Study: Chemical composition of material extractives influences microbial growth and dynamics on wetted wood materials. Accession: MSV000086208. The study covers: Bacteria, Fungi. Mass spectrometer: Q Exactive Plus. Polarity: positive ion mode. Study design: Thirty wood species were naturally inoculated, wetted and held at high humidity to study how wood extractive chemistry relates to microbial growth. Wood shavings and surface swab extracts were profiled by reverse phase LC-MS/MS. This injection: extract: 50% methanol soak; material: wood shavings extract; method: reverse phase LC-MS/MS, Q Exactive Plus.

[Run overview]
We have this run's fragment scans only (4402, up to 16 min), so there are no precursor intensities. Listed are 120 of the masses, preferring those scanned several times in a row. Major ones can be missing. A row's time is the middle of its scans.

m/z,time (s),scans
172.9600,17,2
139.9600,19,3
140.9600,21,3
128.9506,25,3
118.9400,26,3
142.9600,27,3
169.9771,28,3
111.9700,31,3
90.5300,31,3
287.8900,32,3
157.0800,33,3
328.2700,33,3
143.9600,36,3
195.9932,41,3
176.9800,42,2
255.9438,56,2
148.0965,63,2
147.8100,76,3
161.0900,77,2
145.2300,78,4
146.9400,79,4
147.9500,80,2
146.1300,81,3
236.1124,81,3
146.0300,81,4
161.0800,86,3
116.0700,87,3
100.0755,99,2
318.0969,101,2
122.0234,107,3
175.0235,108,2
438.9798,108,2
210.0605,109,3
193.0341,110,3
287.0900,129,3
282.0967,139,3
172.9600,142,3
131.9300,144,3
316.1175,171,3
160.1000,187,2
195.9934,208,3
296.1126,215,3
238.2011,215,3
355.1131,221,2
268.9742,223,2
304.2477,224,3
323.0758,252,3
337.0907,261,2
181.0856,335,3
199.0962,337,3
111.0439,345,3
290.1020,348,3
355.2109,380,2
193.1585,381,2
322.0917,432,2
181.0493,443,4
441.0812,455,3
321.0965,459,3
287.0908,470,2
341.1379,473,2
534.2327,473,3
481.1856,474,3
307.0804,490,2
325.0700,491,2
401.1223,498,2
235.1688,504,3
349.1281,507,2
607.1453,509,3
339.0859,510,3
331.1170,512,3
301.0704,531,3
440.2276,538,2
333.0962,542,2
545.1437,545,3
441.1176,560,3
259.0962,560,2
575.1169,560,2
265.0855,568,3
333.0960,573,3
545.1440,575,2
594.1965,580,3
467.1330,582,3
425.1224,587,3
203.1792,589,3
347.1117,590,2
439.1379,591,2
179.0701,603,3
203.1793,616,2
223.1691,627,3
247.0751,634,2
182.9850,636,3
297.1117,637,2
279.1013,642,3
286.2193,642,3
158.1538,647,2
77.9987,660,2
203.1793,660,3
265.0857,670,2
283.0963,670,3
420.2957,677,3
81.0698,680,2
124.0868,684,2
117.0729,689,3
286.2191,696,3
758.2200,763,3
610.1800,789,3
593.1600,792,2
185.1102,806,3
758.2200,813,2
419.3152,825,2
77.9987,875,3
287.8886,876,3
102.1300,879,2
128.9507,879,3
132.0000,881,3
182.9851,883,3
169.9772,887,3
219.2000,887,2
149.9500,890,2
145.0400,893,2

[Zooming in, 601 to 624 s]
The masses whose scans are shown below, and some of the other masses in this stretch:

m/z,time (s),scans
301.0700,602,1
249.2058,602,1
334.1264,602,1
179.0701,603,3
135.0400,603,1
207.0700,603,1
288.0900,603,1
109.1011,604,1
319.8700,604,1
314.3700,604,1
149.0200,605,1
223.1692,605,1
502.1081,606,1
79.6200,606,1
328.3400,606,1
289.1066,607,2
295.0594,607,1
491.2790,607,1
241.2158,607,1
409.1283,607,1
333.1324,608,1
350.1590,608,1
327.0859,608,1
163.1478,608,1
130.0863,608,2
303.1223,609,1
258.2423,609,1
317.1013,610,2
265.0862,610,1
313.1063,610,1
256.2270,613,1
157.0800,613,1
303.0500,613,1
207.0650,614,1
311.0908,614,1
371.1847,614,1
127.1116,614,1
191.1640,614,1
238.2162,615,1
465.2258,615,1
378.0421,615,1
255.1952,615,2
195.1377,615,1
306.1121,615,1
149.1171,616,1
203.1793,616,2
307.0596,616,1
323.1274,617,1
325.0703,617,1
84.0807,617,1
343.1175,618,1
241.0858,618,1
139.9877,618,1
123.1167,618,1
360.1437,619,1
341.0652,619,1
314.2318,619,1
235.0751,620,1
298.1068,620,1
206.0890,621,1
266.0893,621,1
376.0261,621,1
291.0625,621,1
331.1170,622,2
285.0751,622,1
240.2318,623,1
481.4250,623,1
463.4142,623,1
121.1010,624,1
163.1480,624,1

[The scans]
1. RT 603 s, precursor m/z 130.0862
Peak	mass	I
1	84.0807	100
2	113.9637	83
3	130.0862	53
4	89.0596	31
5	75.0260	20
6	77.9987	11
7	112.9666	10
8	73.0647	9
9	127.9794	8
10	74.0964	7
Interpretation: The ion is C6H12NO2+.
Peak formulas, by exact mass: 73.0647: C4H9O+ (loss of C2H3NO) | 74.0964: C4H12N+ (loss of C2O2) | 84.0807: C5H10N+ (loss of CH2O2) | 89.0596: C4H9O2+ (loss of C2H3N) | 130.0862: C6H12NO2+ (precursor)

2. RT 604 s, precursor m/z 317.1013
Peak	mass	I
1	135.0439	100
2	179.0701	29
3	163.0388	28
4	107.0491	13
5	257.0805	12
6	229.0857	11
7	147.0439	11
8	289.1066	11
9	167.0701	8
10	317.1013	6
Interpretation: The ion is C17H17O6+.
Peak formulas, by exact mass: 107.0491: C7H7O+ | 135.0439: C8H7O2+ | 147.0439: C9H7O2+ | 163.0388: C9H7O3+ | 167.0701: C9H11O3+ | 179.0701: C10H11O3+ | 229.0857: C14H13O3+ (loss of C3H4O3) | 257.0805: C15H13O4+ (loss of C2H4O2) | 289.1066: C16H17O5+ (loss of CO) | 317.1013: C17H17O6+ (precursor)

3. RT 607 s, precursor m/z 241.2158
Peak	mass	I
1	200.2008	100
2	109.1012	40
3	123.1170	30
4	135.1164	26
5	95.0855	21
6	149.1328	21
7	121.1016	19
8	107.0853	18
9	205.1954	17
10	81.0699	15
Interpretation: The ion is C15H29O2+.
Peak formulas, by exact mass: 81.0699: C6H9+ | 95.0855: C7H11+ | 107.0853: C8H11+ | 109.1012: C8H13+ | 121.1016: C9H13+ | 123.1170: C9H15+ | 205.1954: C15H25+ (loss of 2 H2O)

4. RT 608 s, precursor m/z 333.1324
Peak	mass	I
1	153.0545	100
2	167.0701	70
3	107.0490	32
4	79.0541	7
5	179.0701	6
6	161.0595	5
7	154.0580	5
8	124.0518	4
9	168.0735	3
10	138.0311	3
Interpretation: The ion is C18H21O6+. Class: Isoflavonoids.
Peak formulas, by exact mass: 79.0541: C6H7+ | 107.0490: C7H7O+ | 153.0545: C8H9O3+ | 161.0595: C10H9O2+ | 167.0701: C9H11O3+ | 179.0701: C10H11O3+

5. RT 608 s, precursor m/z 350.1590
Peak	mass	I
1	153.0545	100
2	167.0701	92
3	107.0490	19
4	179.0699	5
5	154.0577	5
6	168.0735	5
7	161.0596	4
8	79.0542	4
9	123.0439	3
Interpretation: The ion is C18H24NO6+.
Peak formulas, by exact mass: 107.0490: C7H7O+ | 153.0545: C8H9O3+ | 167.0701: C9H11O3+ | 179.0699: C10H11O3+

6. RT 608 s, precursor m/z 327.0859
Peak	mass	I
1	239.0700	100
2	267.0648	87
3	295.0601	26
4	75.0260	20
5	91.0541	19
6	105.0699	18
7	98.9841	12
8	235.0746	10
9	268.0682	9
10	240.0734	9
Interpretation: Likely formula C18H14O6 ([M+H]+, ion C18H15O6+).
Peak formulas, by exact mass: 91.0541: C7H7+ | 105.0699: C8H9+ | 235.0746: C16H11O2+ (loss of C2H4O4) | 239.0700: C15H11O3+ (loss of C3H4O3) | 267.0648: C16H11O4+ (loss of C2H4O2) | 295.0601: C17H11O5+ (loss of CH4O)

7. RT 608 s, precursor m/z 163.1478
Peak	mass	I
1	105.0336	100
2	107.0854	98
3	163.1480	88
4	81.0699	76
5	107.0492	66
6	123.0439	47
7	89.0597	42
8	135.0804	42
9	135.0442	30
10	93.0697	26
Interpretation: The ion is C12H19+.

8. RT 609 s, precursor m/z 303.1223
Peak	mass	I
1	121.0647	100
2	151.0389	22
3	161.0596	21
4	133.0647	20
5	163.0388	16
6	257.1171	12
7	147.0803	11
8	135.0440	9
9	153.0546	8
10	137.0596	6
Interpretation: The ion is C17H19O5+.
Peak formulas, by exact mass: 121.0647: C8H9O+ | 133.0647: C9H9O+ | 135.0440: C8H7O2+ | 137.0596: C8H9O2+ | 147.0803: C10H11O+ | 151.0389: C8H7O3+ | 153.0546: C8H9O3+ | 161.0596: C10H9O2+ | 163.0388: C9H7O3+ | 257.1171: C16H17O3+ (loss of CH2O2)

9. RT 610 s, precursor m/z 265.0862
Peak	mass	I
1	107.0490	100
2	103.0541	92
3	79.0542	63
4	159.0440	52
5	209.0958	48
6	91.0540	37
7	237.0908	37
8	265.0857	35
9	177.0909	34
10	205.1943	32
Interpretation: Best ion formula, uncertain: C17H13O3+.
Peak formulas, by exact mass: 79.0542: C6H7+ | 91.0540: C7H7+ | 103.0541: C8H7+ | 107.0490: C7H7O+ | 159.0440: C10H7O2+ | 209.0958: C15H13O+ (loss of C2O2) | 237.0908: C16H13O2+ (loss of CO) | 265.0857: C17H13O3+ (precursor)

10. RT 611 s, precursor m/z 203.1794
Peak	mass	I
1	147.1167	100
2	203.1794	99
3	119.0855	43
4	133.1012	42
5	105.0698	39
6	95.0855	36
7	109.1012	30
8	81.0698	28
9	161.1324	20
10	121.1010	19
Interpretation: The ion is C15H23+.
Peak formulas, by exact mass: 81.0698: C6H9+ | 95.0855: C7H11+ | 105.0698: C8H9+ (loss of C7H14) | 109.1012: C8H13+ (loss of C7H10) | 119.0855: C9H11+ (loss of C6H12) | 121.1010: C9H13+ (loss of C6H10) | 133.1012: C10H13+ (loss of C5H10) | 147.1167: C11H15+ (loss of C4H8) | 161.1324: C12H17+ (loss of C3H6) | 203.1794: C15H23+ (precursor)

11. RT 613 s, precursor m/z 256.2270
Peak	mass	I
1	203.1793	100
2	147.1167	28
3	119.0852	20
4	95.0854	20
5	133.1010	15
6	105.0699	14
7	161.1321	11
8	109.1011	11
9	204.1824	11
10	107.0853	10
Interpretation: Likely formula C15H26O2 ([M+NH4]+, ion C15H30NO2+).
Peak formulas, by exact mass: 95.0854: C7H11+ | 105.0699: C8H9+ | 107.0853: C8H11+ | 109.1011: C8H13+ | 119.0852: C9H11+ | 133.1010: C10H13+ | 161.1321: C12H17+ | 203.1793: C15H23+ (loss of 2 H2O + NH3)

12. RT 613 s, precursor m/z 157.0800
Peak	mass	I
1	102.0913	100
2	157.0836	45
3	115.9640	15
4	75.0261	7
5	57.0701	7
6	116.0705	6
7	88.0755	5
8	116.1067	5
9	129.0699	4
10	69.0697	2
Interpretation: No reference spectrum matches. Formula: undetermined. Small ions: 57.0701 C4H9+.

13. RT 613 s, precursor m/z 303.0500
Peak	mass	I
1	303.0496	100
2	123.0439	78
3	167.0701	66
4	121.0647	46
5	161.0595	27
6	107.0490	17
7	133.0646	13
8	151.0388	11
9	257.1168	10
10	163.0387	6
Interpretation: Best ion formula, uncertain: C15H11O7+.

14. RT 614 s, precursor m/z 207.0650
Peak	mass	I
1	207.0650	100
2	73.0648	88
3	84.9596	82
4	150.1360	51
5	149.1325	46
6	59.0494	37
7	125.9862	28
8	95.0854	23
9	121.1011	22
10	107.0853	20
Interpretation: Best ion formula, uncertain: C11H11O4+. Much of the strong signal is not assigned to this ion.

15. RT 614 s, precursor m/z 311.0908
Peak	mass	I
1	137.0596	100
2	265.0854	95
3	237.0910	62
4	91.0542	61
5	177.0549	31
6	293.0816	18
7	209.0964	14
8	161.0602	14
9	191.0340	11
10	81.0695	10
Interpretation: The ion is C18H15O5+.
Peak formulas, by exact mass: 81.0695: C6H9+ | 91.0542: C7H7+ | 137.0596: C8H9O2+ | 161.0602: C10H9O2+ | 177.0549: C10H9O3+ | 191.0340: C10H7O4+ | 209.0964: C15H13O+ | 237.0910: C16H13O2+ (loss of C2H2O3) | 265.0854: C17H13O3+ (loss of CH2O2) | 293.0816: C18H13O4+ (loss of H2O)

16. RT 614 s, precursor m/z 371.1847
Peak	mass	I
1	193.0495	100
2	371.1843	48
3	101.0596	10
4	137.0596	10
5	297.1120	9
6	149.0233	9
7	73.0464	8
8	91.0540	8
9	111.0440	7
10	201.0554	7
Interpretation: The ion is C22H27O5+.
Peak formulas, by exact mass: 91.0540: C7H7+ | 101.0596: C5H9O2+ | 111.0440: C6H7O2+ | 137.0596: C8H9O2+ | 149.0233: C8H5O3+ | 193.0495: C10H9O4+ | 201.0554: C12H9O3+ | 297.1120: C18H17O4+ (loss of C4H10O) | 371.1843: C22H27O5+ (precursor)

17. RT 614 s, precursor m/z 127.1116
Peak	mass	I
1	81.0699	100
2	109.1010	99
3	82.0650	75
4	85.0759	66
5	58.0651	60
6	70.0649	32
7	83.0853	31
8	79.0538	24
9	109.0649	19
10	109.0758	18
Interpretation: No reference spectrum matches. Formula: undetermined. Neutral losses: H2O to 109.1010, C2H6O to 81.0699. Small ions: 109.1010 C8H13+, 85.0759 C4H9N2+, 83.0853 C6H11+, 82.0650 C5H8N+, 81.0699 C6H9+, 70.0649 C4H8N+, 58.0651 C3H8N+. Possible markers: 70.0649 (proline immonium).

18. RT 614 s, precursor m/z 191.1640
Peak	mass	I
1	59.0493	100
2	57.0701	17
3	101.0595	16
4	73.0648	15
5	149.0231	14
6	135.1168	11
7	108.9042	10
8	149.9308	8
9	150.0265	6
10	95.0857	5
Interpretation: Likely formula C10H22O3 ([M+H]+, ion C10H23O3+). Class: Organooxygen compounds.
Peak formulas, by exact mass: 57.0701: C4H9+ | 59.0493: C3H7O+ | 73.0648: C4H9O+ | 95.0857: C7H11+ | 101.0595: C5H9O2+
Ranked candidates for C10H22O3 [M+H]+: 1-(1-butoxypropan-2-yloxy)propan-2-ol, CCCCOCC(C)OCC(C)O: 0.17 | 3-(3-butoxypropoxy)propan-1-ol, CCCCOCCCOCCCO (in silico): 0.03 | other: 0.80

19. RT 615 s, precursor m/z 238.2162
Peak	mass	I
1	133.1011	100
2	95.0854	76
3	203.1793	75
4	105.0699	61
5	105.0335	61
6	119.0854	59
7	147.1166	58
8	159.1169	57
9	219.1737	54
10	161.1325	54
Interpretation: Likely formula C15H24O ([M+NH4]+, ion C15H28NO+).
Peak formulas, by exact mass: 95.0854: C7H11+ | 105.0699: C8H9+ | 119.0854: C9H11+ | 161.1325: C12H17+ | 203.1793: C15H23+ (loss of H2O + NH3)

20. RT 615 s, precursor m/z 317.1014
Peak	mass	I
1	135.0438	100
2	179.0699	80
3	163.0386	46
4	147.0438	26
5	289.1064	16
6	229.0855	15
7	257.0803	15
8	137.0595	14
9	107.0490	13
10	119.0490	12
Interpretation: Likely formula C17H16O6 ([M+H]+, ion C17H17O6+).
Peak formulas, by exact mass: 107.0490: C7H7O+ | 119.0490: C8H7O+ | 135.0438: C8H7O2+ | 137.0595: C8H9O2+ | 147.0438: C9H7O2+ | 163.0386: C9H7O3+ | 179.0699: C10H11O3+ | 229.0855: C14H13O3+ (loss of C3H4O3) | 257.0803: C15H13O4+ (loss of C2H4O2) | 289.1064: C16H17O5+ (loss of CO)
Ranked candidates for C17H16O6 [M+H]+: COc1cc(C2COc3cc(O)ccc3C2=O)cc(OC)c1O: 0.10 | violanone, COc1ccc(C2COc3cc(O)ccc3C2=O)c(OC)c1O: 0.09 | COc1cc(C2COc3cc(O)ccc3C2=O)cc(O)c1OC (in silico): 0.08 | other: 0.73

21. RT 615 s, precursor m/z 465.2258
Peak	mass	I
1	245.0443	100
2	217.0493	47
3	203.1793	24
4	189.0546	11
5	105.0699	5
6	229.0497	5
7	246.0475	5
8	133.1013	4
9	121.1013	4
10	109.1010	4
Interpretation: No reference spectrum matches. Ranked ion formulas (unconfirmed): C28H33O6+ 0.38. Small ions: 105.0699 C8H9+.

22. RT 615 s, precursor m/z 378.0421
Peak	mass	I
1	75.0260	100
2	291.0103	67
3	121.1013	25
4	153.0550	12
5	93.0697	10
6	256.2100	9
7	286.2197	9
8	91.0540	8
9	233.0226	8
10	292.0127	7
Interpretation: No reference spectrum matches. Ranked ion formulas (unconfirmed): C12H16N3O7S2+ 0.67. The first would be C12H15N3O7S2 as [M+H]+. If C12H16N3O7S2+: fragments: 291.0103 C9H11N2O5S2+, 233.0226 C7H9N2O5S+, 153.0550 C8H9O3+, 121.1013 C9H13+, 93.0697 C7H9+, 91.0540 C7H7+, 75.0260 C3H7S+.

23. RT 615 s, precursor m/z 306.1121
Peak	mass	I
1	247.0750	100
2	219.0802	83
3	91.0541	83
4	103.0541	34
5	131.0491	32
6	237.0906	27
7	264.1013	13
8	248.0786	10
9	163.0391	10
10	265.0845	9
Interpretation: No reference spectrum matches. Ranked ion formulas (unconfirmed): C19H16NO3+ 0.84. If C19H16NO3+: fragments: 264.1013 C17H14NO2+, 247.0750 C17H11O2+, 237.0906 C16H13O2+, 219.0802 C16H11O+, 163.0391 C9H7O3+, 131.0491 C9H7O+, 103.0541 C8H7+, 91.0541 C7H7+. Neutral losses: C2H2O to 264.1013.

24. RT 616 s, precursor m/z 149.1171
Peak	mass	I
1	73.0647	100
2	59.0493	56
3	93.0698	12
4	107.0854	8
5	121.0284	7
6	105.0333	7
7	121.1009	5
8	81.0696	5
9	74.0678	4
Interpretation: Likely formula C7H16O3 ([M+H]+, ion C7H17O3+). Class: Organooxygen compounds.
Peak formulas, by exact mass: 59.0493: C3H7O+ (loss of C4H10O2) | 73.0647: C4H9O+ (loss of C3H8O2) | 81.0696: C6H9+

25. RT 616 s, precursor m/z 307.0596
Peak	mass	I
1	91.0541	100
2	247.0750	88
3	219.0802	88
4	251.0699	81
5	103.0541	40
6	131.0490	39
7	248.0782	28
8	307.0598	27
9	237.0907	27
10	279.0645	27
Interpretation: The ion is C18H11O5+.
Peak formulas, by exact mass: 219.0802: C16H11O+ (loss of C2O4) | 251.0699: C16H11O3+ (loss of C2O2) | 279.0645: C17H11O4+ (loss of CO) | 307.0598: C18H11O5+ (precursor)

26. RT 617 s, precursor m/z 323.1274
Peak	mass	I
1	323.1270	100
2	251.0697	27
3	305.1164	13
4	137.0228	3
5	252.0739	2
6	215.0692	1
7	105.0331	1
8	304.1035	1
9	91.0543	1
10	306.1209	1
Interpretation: The ion is C20H19O4+.
Peak formulas, by exact mass: 105.0331: C7H5O+ | 137.0228: C7H5O3+ | 215.0692: C13H11O3+ | 251.0697: C16H11O3+ (loss of C4H8O) | 305.1164: C20H17O3+ (loss of H2O) | 323.1270: C20H19O4+ (precursor)

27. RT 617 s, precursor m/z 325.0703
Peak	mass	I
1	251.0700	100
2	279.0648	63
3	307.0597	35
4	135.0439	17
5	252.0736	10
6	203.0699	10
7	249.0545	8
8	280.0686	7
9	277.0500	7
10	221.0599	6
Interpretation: The ion is C18H13O6+.
Peak formulas, by exact mass: 135.0439: C8H7O2+ | 221.0599: C15H9O2+ | 249.0545: C16H9O3+ (loss of C2H4O3) | 251.0700: C16H11O3+ (loss of C2H2O3) | 277.0500: C17H9O4+ (loss of CH4O2) | 279.0648: C17H11O4+ (loss of CH2O2) | 307.0597: C18H11O5+ (loss of H2O)

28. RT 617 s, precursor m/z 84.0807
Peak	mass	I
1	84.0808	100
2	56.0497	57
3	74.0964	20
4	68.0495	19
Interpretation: The ion is C5H10N+.
Peak formulas, by exact mass: 56.0497: C3H6N+ (loss of C2H4) | 68.0495: C4H6N+ (loss of CH4) | 84.0808: C5H10N+ (precursor)
Ranked candidates for C5H11NO [M+H-H2O]+: N-Butylformamide, CCCCNC=O: 0.28 | Isovaleramide, CC(C)CC(N)=O: 0.10 | N-Isobutylformamide, CC(C)CNC=O: 0.06 | N-propylacetamide, CCCNC(C)=O: 0.05 | Pentanamide, CCCCC(N)=O: 0.05 | other: 0.46

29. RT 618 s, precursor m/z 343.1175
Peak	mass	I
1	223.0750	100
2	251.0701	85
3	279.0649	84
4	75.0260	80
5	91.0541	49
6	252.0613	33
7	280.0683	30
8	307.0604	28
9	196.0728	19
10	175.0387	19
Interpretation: Likely formula C19H18O6 ([M+H]+, ion C19H19O6+).
Peak formulas, by exact mass: 91.0541: C7H7+ | 175.0387: C10H7O3+ | 196.0728: C10H12O4+• | 223.0750: C15H11O2+ | 251.0701: C16H11O3+ (loss of C3H8O3) | 279.0649: C17H11O4+

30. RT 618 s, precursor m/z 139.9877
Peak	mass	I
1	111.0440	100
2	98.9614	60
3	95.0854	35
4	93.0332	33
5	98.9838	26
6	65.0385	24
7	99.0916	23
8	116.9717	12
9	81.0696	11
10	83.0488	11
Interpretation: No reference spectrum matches. Formula: undetermined.

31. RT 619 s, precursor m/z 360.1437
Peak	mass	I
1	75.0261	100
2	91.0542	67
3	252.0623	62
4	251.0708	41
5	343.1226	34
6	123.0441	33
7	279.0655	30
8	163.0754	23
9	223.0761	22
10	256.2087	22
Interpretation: Elutes with scan 29, and together they fit one molecule, C19H18O6, as [M+H]+ there and [M+NH4]+ here. The ion is then C19H22NO6+.
Peak formulas, by exact mass: 91.0542: C7H7+ | 123.0441: C7H7O2+ | 163.0754: C10H11O2+ | 223.0761: C15H11O2+ | 251.0708: C16H11O3+ | 252.0623: C12H12O6+• | 279.0655: C17H11O4+

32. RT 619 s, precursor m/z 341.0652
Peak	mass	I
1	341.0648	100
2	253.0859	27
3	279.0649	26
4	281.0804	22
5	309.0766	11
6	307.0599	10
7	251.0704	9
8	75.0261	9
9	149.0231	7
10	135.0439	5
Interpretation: Best ion formula, uncertain: C18H13O7+.
Peak formulas, by exact mass: 135.0439: C8H7O2+ | 149.0231: C8H5O3+ | 251.0704: C16H11O3+ (loss of C2H2O4) | 253.0859: C16H13O3+ (loss of C2O4) | 279.0649: C17H11O4+ (loss of CH2O3) | 341.0648: C18H13O7+ (precursor)
Ranked candidates for C18H12O7 [M+H]+: Salvianolic acid G, O=C(O)C1Cc2ccc(O)c3c2C(=Cc2ccc(O)c(O)c2O3)C1=O: 0.35 | O=C(O)C1Cc2ccc(O)c3c2C(=Cc2cc(O)cc(O)c2O3)C1=O: 0.09 | O=C1OC(=Cc2ccc(O)c(O)c2)C(O)=C(c2ccc(O)cc2)C1=O: 0.03 | other: 0.53

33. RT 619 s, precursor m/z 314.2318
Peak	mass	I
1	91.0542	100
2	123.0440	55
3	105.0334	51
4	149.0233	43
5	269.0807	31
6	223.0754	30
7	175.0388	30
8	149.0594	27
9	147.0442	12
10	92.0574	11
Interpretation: Best ion formula, uncertain: C17H32NO4+. This spectrum alone may not be enough to confirm it.
Peak formulas, by exact mass: 91.0542: C7H7+ | 105.0334: C7H5O+ | 123.0440: C7H7O2+ | 147.0442: C9H7O2+ | 149.0594: C9H9O2+

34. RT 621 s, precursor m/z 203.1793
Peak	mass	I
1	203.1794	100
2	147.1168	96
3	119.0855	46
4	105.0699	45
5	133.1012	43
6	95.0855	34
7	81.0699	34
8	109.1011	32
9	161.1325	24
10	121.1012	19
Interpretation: Comes out with scan 11, and together they fit one molecule, C15H26O2, as [M+NH4]+ there and [M+H-2H2O]+ here. The ion is then C15H23+.
Peak formulas, by exact mass: 81.0699: C6H9+ | 95.0855: C7H11+ | 105.0699: C8H9+ (loss of C7H14) | 109.1011: C8H13+ (loss of C7H10) | 119.0855: C9H11+ (loss of C6H12) | 121.1012: C9H13+ (loss of C6H10) | 133.1012: C10H13+ (loss of C5H10) | 147.1168: C11H15+ (loss of C4H8) | 161.1325: C12H17+ (loss of C3H6) | 203.1794: C15H23+ (precursor)

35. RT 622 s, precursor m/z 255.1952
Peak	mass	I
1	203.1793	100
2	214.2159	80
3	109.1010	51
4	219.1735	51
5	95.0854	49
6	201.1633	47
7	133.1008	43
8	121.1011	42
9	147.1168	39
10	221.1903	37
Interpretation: Likely formula C15H26O3 ([M+H]+, ion C15H27O3+).
Peak formulas, by exact mass: 95.0854: C7H11+ | 109.1010: C8H13+ | 121.1011: C9H13+ | 133.1008: C10H13+ | 201.1633: C15H21+ (loss of 3 H2O) | 219.1735: C15H23O+ (loss of 2 H2O)

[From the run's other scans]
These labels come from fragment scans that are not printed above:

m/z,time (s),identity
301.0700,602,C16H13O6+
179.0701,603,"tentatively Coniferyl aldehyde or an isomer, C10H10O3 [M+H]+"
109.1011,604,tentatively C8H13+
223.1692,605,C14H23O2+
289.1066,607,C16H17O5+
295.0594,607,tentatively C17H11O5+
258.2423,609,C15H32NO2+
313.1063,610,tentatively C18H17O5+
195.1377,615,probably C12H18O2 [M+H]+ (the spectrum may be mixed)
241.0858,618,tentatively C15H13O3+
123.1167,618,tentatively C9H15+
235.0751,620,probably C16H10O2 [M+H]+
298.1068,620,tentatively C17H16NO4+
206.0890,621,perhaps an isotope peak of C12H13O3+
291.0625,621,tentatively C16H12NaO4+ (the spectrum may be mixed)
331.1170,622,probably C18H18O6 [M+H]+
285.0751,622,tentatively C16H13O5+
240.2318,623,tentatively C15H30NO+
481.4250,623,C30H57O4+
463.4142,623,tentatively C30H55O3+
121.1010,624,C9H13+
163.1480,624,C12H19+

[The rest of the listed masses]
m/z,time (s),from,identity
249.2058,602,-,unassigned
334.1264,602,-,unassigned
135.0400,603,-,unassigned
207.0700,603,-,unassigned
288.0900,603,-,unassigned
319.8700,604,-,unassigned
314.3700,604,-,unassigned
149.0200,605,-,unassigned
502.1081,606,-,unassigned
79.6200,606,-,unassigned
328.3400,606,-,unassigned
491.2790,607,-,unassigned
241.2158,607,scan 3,C15H29O2+
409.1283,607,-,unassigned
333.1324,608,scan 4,C18H21O6+
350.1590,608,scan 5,C18H24NO6+
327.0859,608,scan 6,probably C18H14O6 [M+H]+
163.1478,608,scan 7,probably C12H19+
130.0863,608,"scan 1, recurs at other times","C6H12NO2+ (perhaps background, or a peak's tail)"
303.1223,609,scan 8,C17H19O5+
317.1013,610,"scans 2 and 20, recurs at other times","probably C17H16O6 [M+H]+ (perhaps background, or a peak's tail)"
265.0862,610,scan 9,tentatively C17H13O3+
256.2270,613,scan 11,probably C15H26O2 [M+NH4]+
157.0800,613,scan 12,unassigned
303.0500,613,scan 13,tentatively C15H11O7+
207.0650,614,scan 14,tentatively C11H11O4+ (the spectrum may be mixed)
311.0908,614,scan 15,C18H15O5+
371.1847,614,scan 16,C22H27O5+
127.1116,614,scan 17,unassigned
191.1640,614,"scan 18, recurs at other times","probably C10H22O3 [M+H]+ (perhaps background, or a peak's tail)"
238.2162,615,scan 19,probably C15H24O [M+NH4]+
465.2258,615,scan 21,unassigned
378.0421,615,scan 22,unassigned
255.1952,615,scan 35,probably C15H26O3 [M+H]+
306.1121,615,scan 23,unassigned
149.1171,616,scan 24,probably C7H16O3 [M+H]+
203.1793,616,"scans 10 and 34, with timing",probably [M+H-2H2O]+ of the molecule that gives 256.2270 (C15H26O2)
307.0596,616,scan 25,C18H11O5+
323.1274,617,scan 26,C20H19O4+
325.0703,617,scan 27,C18H13O6+
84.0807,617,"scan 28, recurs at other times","C5H10N+ (perhaps background, or a peak's tail)"
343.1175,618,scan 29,probably C19H18O6 [M+H]+
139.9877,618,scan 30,unassigned
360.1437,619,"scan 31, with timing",probably [M+NH4]+ of the molecule that gives 343.1175 (C19H18O6)
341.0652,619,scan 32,tentatively C18H13O7+
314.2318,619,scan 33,tentatively C17H32NO4+
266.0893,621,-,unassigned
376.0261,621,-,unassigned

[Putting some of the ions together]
- At 613 s, 2 masses probably come from one molecule, C15H26O2: 256.2270 [M+NH4]+ and 203.1793 [M+H-2H2O]+.
- At 618 s, 2 masses probably come from one molecule, C19H18O6: 343.1175 [M+H]+ and 360.1437 [M+NH4]+.